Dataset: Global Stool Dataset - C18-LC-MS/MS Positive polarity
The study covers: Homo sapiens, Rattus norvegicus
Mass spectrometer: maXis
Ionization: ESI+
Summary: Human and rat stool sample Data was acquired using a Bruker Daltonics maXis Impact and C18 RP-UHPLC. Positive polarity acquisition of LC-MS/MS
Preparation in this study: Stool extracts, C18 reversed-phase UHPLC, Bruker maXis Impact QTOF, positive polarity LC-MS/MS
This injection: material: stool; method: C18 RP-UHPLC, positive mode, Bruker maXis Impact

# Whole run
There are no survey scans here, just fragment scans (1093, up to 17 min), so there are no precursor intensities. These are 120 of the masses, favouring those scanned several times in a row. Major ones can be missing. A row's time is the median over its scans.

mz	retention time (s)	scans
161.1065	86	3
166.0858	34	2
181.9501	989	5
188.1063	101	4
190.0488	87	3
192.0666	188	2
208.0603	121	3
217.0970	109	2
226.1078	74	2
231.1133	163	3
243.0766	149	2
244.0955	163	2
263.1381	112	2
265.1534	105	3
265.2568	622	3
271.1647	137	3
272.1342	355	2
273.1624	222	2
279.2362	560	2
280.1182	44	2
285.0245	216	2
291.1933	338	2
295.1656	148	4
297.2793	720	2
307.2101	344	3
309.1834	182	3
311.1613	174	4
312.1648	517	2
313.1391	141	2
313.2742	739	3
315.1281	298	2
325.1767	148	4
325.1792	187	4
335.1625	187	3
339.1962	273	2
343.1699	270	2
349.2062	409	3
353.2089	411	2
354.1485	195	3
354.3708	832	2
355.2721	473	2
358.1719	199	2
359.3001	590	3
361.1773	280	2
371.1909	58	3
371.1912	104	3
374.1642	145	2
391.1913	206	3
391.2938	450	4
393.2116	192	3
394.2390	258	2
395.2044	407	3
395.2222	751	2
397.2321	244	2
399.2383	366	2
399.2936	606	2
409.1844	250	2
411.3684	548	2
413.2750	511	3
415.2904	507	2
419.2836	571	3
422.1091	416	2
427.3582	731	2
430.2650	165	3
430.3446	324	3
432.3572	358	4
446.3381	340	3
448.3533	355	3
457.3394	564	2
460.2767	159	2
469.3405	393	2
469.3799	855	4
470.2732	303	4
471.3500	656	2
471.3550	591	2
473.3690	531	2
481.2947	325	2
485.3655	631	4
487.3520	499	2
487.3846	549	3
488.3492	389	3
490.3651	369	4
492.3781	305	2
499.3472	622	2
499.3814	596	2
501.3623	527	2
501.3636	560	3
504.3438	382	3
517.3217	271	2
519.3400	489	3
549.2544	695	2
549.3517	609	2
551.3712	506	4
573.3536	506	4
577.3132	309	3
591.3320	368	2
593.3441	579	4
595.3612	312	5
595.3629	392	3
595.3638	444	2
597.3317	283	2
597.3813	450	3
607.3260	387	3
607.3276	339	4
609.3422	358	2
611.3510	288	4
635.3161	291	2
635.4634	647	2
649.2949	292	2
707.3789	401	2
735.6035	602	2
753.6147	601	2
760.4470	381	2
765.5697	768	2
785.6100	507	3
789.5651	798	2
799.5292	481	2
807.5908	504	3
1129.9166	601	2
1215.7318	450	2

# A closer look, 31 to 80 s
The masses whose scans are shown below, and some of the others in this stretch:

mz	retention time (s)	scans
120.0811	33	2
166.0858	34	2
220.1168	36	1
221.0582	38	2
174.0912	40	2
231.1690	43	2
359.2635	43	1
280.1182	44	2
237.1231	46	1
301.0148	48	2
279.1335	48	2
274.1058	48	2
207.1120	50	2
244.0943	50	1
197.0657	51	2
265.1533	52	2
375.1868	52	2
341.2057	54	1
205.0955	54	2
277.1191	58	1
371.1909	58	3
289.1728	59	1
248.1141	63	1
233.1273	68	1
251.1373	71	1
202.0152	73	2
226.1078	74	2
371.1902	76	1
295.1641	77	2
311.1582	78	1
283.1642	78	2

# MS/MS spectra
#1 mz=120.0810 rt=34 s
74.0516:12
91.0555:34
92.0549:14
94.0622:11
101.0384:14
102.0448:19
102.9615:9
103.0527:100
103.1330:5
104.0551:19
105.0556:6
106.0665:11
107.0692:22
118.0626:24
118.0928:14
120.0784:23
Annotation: The ion is C8H10N+. This scan alone may not settle the call.

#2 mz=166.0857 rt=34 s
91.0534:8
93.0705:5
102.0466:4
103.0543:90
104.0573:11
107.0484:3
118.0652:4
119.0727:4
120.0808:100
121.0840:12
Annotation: C9H11NO2, seen as [M+H]+; assigned to Phenylalanine, NC(Cc1ccccc1)C(=O)O. Confidence 0.92. Likely class: Carboxylic acids and derivatives.
Ranked candidates for C9H11NO2 [M+H]+:
- Phenylalanine, NC(Cc1ccccc1)C(=O)O, p=0.92
- not listed, p=0.08
Annotated peaks:
- m/z 120.0808 C8H10N+ phenylalanine immonium
- m/z 103.0543 C8H7+ loss of CH5NO2
- m/z 93.0705 C7H9+ from *Cc1ccccc1
- m/z 91.0534 C7H7+ benzyl/tropylium

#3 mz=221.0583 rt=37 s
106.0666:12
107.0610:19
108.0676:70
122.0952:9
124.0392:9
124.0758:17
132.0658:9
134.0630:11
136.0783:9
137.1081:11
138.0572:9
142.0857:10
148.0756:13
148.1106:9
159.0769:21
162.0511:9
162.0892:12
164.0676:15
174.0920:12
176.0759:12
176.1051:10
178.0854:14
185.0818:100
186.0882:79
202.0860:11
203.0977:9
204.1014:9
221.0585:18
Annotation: C10H10ClN4+; most likely C10H9ClN4 as [M+H]+. No structure assigned. Confidence 0.81.
Ranked candidates for C10H9ClN4 [M+H]+:
- Cc1cc2cc3n(c2nn1)N=C(Cl)CC3, p=0.14
- not listed, p=0.86
Annotated peaks:
- m/z 221.0585 precursor
- m/z 185.0818 C10H9N4+ loss of HCl
- m/z 107.0610 C6H7N2+ loss of C4H3ClN2

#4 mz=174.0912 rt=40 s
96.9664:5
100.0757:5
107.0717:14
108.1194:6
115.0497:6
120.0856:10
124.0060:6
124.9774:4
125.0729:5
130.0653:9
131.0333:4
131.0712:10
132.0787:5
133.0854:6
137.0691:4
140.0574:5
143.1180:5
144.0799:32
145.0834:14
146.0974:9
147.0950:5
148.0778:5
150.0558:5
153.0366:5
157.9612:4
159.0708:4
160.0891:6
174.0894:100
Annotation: C11H12NO+; most likely C11H11NO as [M+H]+. No structure assigned.

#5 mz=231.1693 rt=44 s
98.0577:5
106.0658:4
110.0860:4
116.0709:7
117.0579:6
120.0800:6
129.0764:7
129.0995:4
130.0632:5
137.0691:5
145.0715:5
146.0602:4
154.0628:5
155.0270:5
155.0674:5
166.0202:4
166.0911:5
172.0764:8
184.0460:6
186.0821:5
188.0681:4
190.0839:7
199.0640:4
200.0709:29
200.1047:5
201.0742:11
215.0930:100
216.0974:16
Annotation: Ion formula probably C11H23N2O3+. This scan alone may not settle the call. Much of the strong signal is not assigned to this ion.

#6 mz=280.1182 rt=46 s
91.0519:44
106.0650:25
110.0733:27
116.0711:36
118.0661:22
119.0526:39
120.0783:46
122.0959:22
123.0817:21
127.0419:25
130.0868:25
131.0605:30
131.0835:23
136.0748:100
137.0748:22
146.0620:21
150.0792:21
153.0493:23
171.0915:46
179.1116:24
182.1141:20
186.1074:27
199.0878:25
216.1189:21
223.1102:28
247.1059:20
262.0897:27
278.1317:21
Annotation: Ion formula probably C14H18NO5+. This scan alone may not settle the call. Much of the strong signal is not assigned to this ion.

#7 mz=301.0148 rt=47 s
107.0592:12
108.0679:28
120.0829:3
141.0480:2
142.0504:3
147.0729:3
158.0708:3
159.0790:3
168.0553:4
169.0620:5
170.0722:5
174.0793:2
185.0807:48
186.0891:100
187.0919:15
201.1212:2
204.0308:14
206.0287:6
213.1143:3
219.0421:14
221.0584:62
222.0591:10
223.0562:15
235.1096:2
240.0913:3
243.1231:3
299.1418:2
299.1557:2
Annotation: Losses from the precursor: SO3 to 221.0584. Ranked ion formulas (unconfirmed): C10H10ClN4O3S+ 0.08.

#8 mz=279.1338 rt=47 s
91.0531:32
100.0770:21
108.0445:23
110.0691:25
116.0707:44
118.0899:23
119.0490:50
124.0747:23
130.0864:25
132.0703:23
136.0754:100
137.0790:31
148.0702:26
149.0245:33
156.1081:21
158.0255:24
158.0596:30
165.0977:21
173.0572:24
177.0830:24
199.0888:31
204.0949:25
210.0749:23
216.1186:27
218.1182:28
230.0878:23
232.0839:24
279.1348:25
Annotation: C14H19N2O4+; most likely C14H18N2O4 as [M+H]+. No structure assigned. Confidence 0.83. Likely class: Carboxylic acids and derivatives. This scan alone may not settle the call.
Annotated peaks:
- m/z 279.1348 precursor
- m/z 218.1182 C13H16NO2+ loss of CH3NO2
- m/z 210.0749 C10H12NO4+ loss of C4H7N
- m/z 158.0596 C10H8NO+ loss of C4H11NO3
- m/z 136.0754 C8H10NO+ loss of C6H9NO3
- m/z 130.0864 C6H12NO2+ loss of C8H7NO2
- m/z 124.0747 C7H10NO+ loss of C7H9NO3
- m/z 119.0490 C8H7O+ loss of C6H12N2O3
- m/z 116.0707 C5H10NO2+ loss of C9H9NO2
- m/z 108.0445 C6H6NO+ loss of C8H13NO3
- m/z 91.0531 C7H7+ loss of C7H12N2O4

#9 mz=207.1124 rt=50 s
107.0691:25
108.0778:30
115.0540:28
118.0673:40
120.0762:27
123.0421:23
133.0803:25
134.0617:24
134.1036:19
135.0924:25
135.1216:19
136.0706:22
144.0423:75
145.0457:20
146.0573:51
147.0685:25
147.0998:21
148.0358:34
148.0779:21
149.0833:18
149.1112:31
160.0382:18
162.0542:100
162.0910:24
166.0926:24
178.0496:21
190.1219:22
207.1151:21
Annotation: C11H15N2O2+; most likely C11H14N2O2 as [M+H]+. No structure assigned. Much of the strong signal is not assigned to this ion.

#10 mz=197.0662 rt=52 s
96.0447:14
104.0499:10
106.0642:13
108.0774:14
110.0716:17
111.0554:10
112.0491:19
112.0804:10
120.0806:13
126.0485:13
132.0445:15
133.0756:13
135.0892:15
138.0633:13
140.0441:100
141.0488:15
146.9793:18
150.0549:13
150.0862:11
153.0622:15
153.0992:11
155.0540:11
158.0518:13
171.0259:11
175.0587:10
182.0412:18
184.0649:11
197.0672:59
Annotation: Tentatively 1,7-dimethyluric acid, Cn1c(=O)[nH]c2[nH]c(=O)n(C)c2c1=O (C7H8N4O3, [M+H]+).

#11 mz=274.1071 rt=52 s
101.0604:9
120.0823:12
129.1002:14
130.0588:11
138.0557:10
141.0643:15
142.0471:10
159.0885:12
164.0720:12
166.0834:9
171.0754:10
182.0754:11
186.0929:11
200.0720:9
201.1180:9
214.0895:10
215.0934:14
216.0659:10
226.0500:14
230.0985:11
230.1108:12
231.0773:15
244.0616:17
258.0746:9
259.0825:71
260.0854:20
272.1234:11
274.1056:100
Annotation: C15H16NO4+; most likely C15H15NO4 as [M+H]+. No structure assigned.

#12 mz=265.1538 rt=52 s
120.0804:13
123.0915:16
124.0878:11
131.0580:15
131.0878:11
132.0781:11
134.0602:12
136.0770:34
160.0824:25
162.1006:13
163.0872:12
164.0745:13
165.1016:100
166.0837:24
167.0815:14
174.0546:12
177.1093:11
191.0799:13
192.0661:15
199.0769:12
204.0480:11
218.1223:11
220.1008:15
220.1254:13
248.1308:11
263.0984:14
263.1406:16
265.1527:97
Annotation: Ion formula probably C14H21N2O3+. Confidence 0.59.
Annotated peaks:
- m/z 265.1527 precursor
- m/z 192.0661 C10H10NO3+ loss of C4H11N
- m/z 191.0799 C10H11N2O2+ loss of C4H10O
- m/z 167.0815 C8H11N2O2+ loss of C6H10O
- m/z 165.1016 C9H13N2O+ loss of C5H8O2
- m/z 163.0872 C9H11N2O+ loss of C5H10O2
- m/z 134.0602 C8H8NO+ loss of C6H13NO2
- m/z 123.0915 C7H11N2+ loss of C7H10O3
- m/z 120.0804 C8H10N+ loss of C6H11NO3

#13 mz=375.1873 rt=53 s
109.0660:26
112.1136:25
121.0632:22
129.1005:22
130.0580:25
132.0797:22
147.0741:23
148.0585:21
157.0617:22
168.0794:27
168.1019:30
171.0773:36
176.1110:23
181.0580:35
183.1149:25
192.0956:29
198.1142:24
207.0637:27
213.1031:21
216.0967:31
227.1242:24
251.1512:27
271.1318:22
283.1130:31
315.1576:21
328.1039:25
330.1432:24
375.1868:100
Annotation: C15H27N4O7+; most likely C15H26N4O7 as [M+H]+. No structure assigned. This scan alone may not settle the call. Confidence 0.88.
Ranked candidates for C15H26N4O7 [M+H]+:
- Asn-Glu-Leu, CC(C)CC(NC(=O)C(CCC(=O)O)NC(=O)C(N)CC(N)=O)C(=O)O, p=0.11
- Asn-Glu-Ile, CCC(C)C(NC(=O)C(CCC(=O)O)NC(=O)C(N)CC(N)=O)C(=O)O, p=0.07
- not listed, p=0.82
Annotated peaks:
- m/z 375.1868 precursor
- m/z 227.1242 C7H19N2O6+ loss of C8H8N2O
- m/z 216.0967 C8H14N3O4+ loss of C7H13NO3
- m/z 213.1031 C13H13N2O+
- m/z 171.0773 C7H11N2O3+
- m/z 168.1019 C9H14NO2+
- m/z 168.0794 C12H10N+
- m/z 157.0617 C6H9N2O3+
- m/z 132.0797 C9H10N+

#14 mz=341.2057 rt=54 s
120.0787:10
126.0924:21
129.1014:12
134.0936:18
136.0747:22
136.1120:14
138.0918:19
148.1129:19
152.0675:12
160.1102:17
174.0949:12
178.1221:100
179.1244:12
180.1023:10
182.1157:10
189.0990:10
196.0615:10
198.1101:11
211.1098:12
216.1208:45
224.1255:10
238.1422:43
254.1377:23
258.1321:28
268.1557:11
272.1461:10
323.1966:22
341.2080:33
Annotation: Ion formula probably C17H29N2O5+. Confidence 0.57.
Annotated peaks:
- m/z 341.2080 precursor
- m/z 323.1966 C17H27N2O4+ loss of H2O
- m/z 258.1321 C12H20NO5+ loss of C5H9N
- m/z 254.1377 C13H20NO4+ loss of C4H9NO
- m/z 238.1422 C13H20NO3+ loss of C4H9NO2
- m/z 216.1208 C10H18NO4+ loss of C7H11NO
- m/z 211.1098 C15H15O+
- m/z 196.0615 C9H10NO4+ loss of C8H19NO
- m/z 182.1157 C10H16NO2+ loss of C7H13NO3
- m/z 180.1023 C10H14NO2+ loss of C7H15NO3
- m/z 178.1221 C11H16NO+ loss of C6H13NO4
- m/z 148.1129 C10H14N+ loss of C7H15NO5
- m/z 138.0918 C8H12NO+
- m/z 136.1120 C9H14N+
- m/z 136.0747 C8H10NO+
- m/z 129.1014 C6H13N2O+

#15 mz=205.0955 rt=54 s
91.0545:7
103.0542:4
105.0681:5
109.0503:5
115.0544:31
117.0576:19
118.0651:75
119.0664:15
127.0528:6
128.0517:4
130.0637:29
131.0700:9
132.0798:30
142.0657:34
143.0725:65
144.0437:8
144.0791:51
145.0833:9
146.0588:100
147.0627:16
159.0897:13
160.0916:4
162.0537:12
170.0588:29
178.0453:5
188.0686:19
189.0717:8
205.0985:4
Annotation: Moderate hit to Tryptophan, NC(Cc1c[nH]c2ccccc12)C(=O)O; C11H12N2O2 as [M+H]+. The formula is firmer than the structure. (Organoheterocyclic compounds / Indoles and derivatives).
Annotated peaks:
- m/z 205.0985 precursor
- m/z 188.0686 C11H10NO2+ loss of NH3
- m/z 170.0588 C11H8NO+ loss of H2O + NH3
- m/z 146.0588 C9H8NO+ loss of C2H5NO
- m/z 144.0791 C10H10N+ loss of CH3NO2
- m/z 142.0657 C10H8N+ loss of CH5NO2
- m/z 132.0798 C9H10N+ loss of C2H3NO2
- m/z 130.0637 C9H8N+ loss of C2H5NO2
- m/z 127.0528 C10H7+ loss of CH6N2O2
- m/z 118.0651 C8H8N+ loss of C3H5NO2
- m/z 115.0544 C9H7+ loss of C2H6N2O2
- m/z 91.0545 C7H7+ loss of C4H6N2O2

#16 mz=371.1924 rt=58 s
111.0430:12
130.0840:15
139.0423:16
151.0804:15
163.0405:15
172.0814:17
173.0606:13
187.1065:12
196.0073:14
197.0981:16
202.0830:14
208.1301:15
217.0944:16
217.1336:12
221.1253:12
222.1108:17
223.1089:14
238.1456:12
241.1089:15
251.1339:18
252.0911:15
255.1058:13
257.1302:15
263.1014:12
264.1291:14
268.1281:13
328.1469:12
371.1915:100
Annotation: Ion formula probably C16H27N4O6+. Another ion of the same compound would help confirm this. Confidence 0.64.
Annotated peaks:
- m/z 371.1915 precursor
- m/z 328.1469 C14H22N3O6+ loss of C2H5N
- m/z 268.1281 C12H18N3O4+ loss of C4H9NO2
- m/z 263.1014 C13H15N2O4+
- m/z 251.1339 C8H19N4O5+ loss of C8H8O
- m/z 241.1089 C13H13N4O+
- m/z 223.1089 C11H15N2O3+ loss of C5H12N2O3
- m/z 222.1108 C12H16NO3+ loss of C4H11N3O3
- m/z 217.1336 C13H17N2O+ loss of C3H10N2O5
- m/z 187.1065 C8H15N2O3+ loss of C8H12N2O3
- m/z 173.0606 C11H9O2+
- m/z 111.0430 C6H7O2+

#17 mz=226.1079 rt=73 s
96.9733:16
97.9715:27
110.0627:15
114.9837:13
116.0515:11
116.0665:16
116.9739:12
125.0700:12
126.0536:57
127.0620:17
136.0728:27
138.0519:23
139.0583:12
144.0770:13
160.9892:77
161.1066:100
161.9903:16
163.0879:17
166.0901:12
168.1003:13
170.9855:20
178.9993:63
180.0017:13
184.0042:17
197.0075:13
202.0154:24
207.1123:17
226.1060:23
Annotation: Ion formula probably C11H16NO4+. This scan alone may not settle the call. Much of the strong signal is not assigned to this ion.

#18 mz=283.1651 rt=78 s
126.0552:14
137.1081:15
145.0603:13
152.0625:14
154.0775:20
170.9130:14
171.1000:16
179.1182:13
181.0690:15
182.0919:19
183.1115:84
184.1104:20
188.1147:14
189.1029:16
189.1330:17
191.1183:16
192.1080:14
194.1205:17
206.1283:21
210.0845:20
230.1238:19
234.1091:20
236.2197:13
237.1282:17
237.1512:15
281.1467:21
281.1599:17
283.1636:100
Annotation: Ion formula probably C14H23N2O4+. Another ion of the same compound would help confirm this. Confidence 0.66.
Annotated peaks:
- m/z 191.1183 C11H15N2O+ loss of C3H8O3
- m/z 189.1029 C11H13N2O+
- m/z 184.1104 C13H14N+
- m/z 183.1115 C9H15N2O2+ loss of C5H8O2
- m/z 179.1182 C10H15N2O+ loss of C4H8O3
- m/z 171.1000 C9H15O3+ loss of C5H8N2O
- m/z 145.0603 C5H9N2O3+ loss of C9H14O
- m/z 137.1081 C8H13N2+ loss of C6H10O4
- m/z 126.0552 C6H8NO2+ loss of C8H15NO2

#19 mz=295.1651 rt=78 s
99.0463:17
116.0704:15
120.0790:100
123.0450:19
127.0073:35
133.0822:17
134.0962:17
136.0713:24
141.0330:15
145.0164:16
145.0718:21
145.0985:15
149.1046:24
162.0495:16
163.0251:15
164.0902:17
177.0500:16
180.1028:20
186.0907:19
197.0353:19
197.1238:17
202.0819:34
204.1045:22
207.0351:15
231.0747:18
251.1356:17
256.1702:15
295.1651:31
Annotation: Ion formula probably C15H23N2O4+.

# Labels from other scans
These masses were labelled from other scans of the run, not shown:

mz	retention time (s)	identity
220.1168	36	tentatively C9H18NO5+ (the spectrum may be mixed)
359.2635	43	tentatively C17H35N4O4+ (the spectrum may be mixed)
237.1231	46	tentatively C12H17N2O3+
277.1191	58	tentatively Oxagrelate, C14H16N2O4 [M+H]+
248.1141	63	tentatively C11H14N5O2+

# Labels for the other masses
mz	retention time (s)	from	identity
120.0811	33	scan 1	probably C8H10N+
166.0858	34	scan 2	Phenylalanine, C9H11NO2 [M+H]+
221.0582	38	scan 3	probably C10H9ClN4 [M+H]+
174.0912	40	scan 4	probably C11H11NO [M+H]+
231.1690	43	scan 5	tentatively C11H23N2O3+ (the spectrum may be mixed)
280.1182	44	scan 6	tentatively C14H18NO5+ (the spectrum may be mixed)
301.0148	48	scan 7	unassigned
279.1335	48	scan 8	probably C14H18N2O4 [M+H]+
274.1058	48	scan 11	probably C15H15NO4 [M+H]+
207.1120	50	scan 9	probably C11H14N2O2 [M+H]+ (the spectrum may be mixed)
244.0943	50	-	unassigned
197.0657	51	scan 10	tentatively 1,7-dimethyluric acid, C7H8N4O3 [M+H]+
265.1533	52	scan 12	tentatively C14H21N2O3+
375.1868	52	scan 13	probably C15H26N4O7 [M+H]+
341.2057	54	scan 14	tentatively C17H29N2O5+
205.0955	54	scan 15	tentatively Tryptophan or an isomer, C11H12N2O2 [M+H]+
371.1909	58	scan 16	tentatively C16H27N4O6+
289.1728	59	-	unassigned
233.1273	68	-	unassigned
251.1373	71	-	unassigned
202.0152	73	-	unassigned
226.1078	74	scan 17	tentatively C11H16NO4+ (the spectrum may be mixed)
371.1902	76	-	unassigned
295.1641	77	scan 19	tentatively C15H23N2O4+
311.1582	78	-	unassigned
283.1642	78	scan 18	tentatively C14H23N2O4+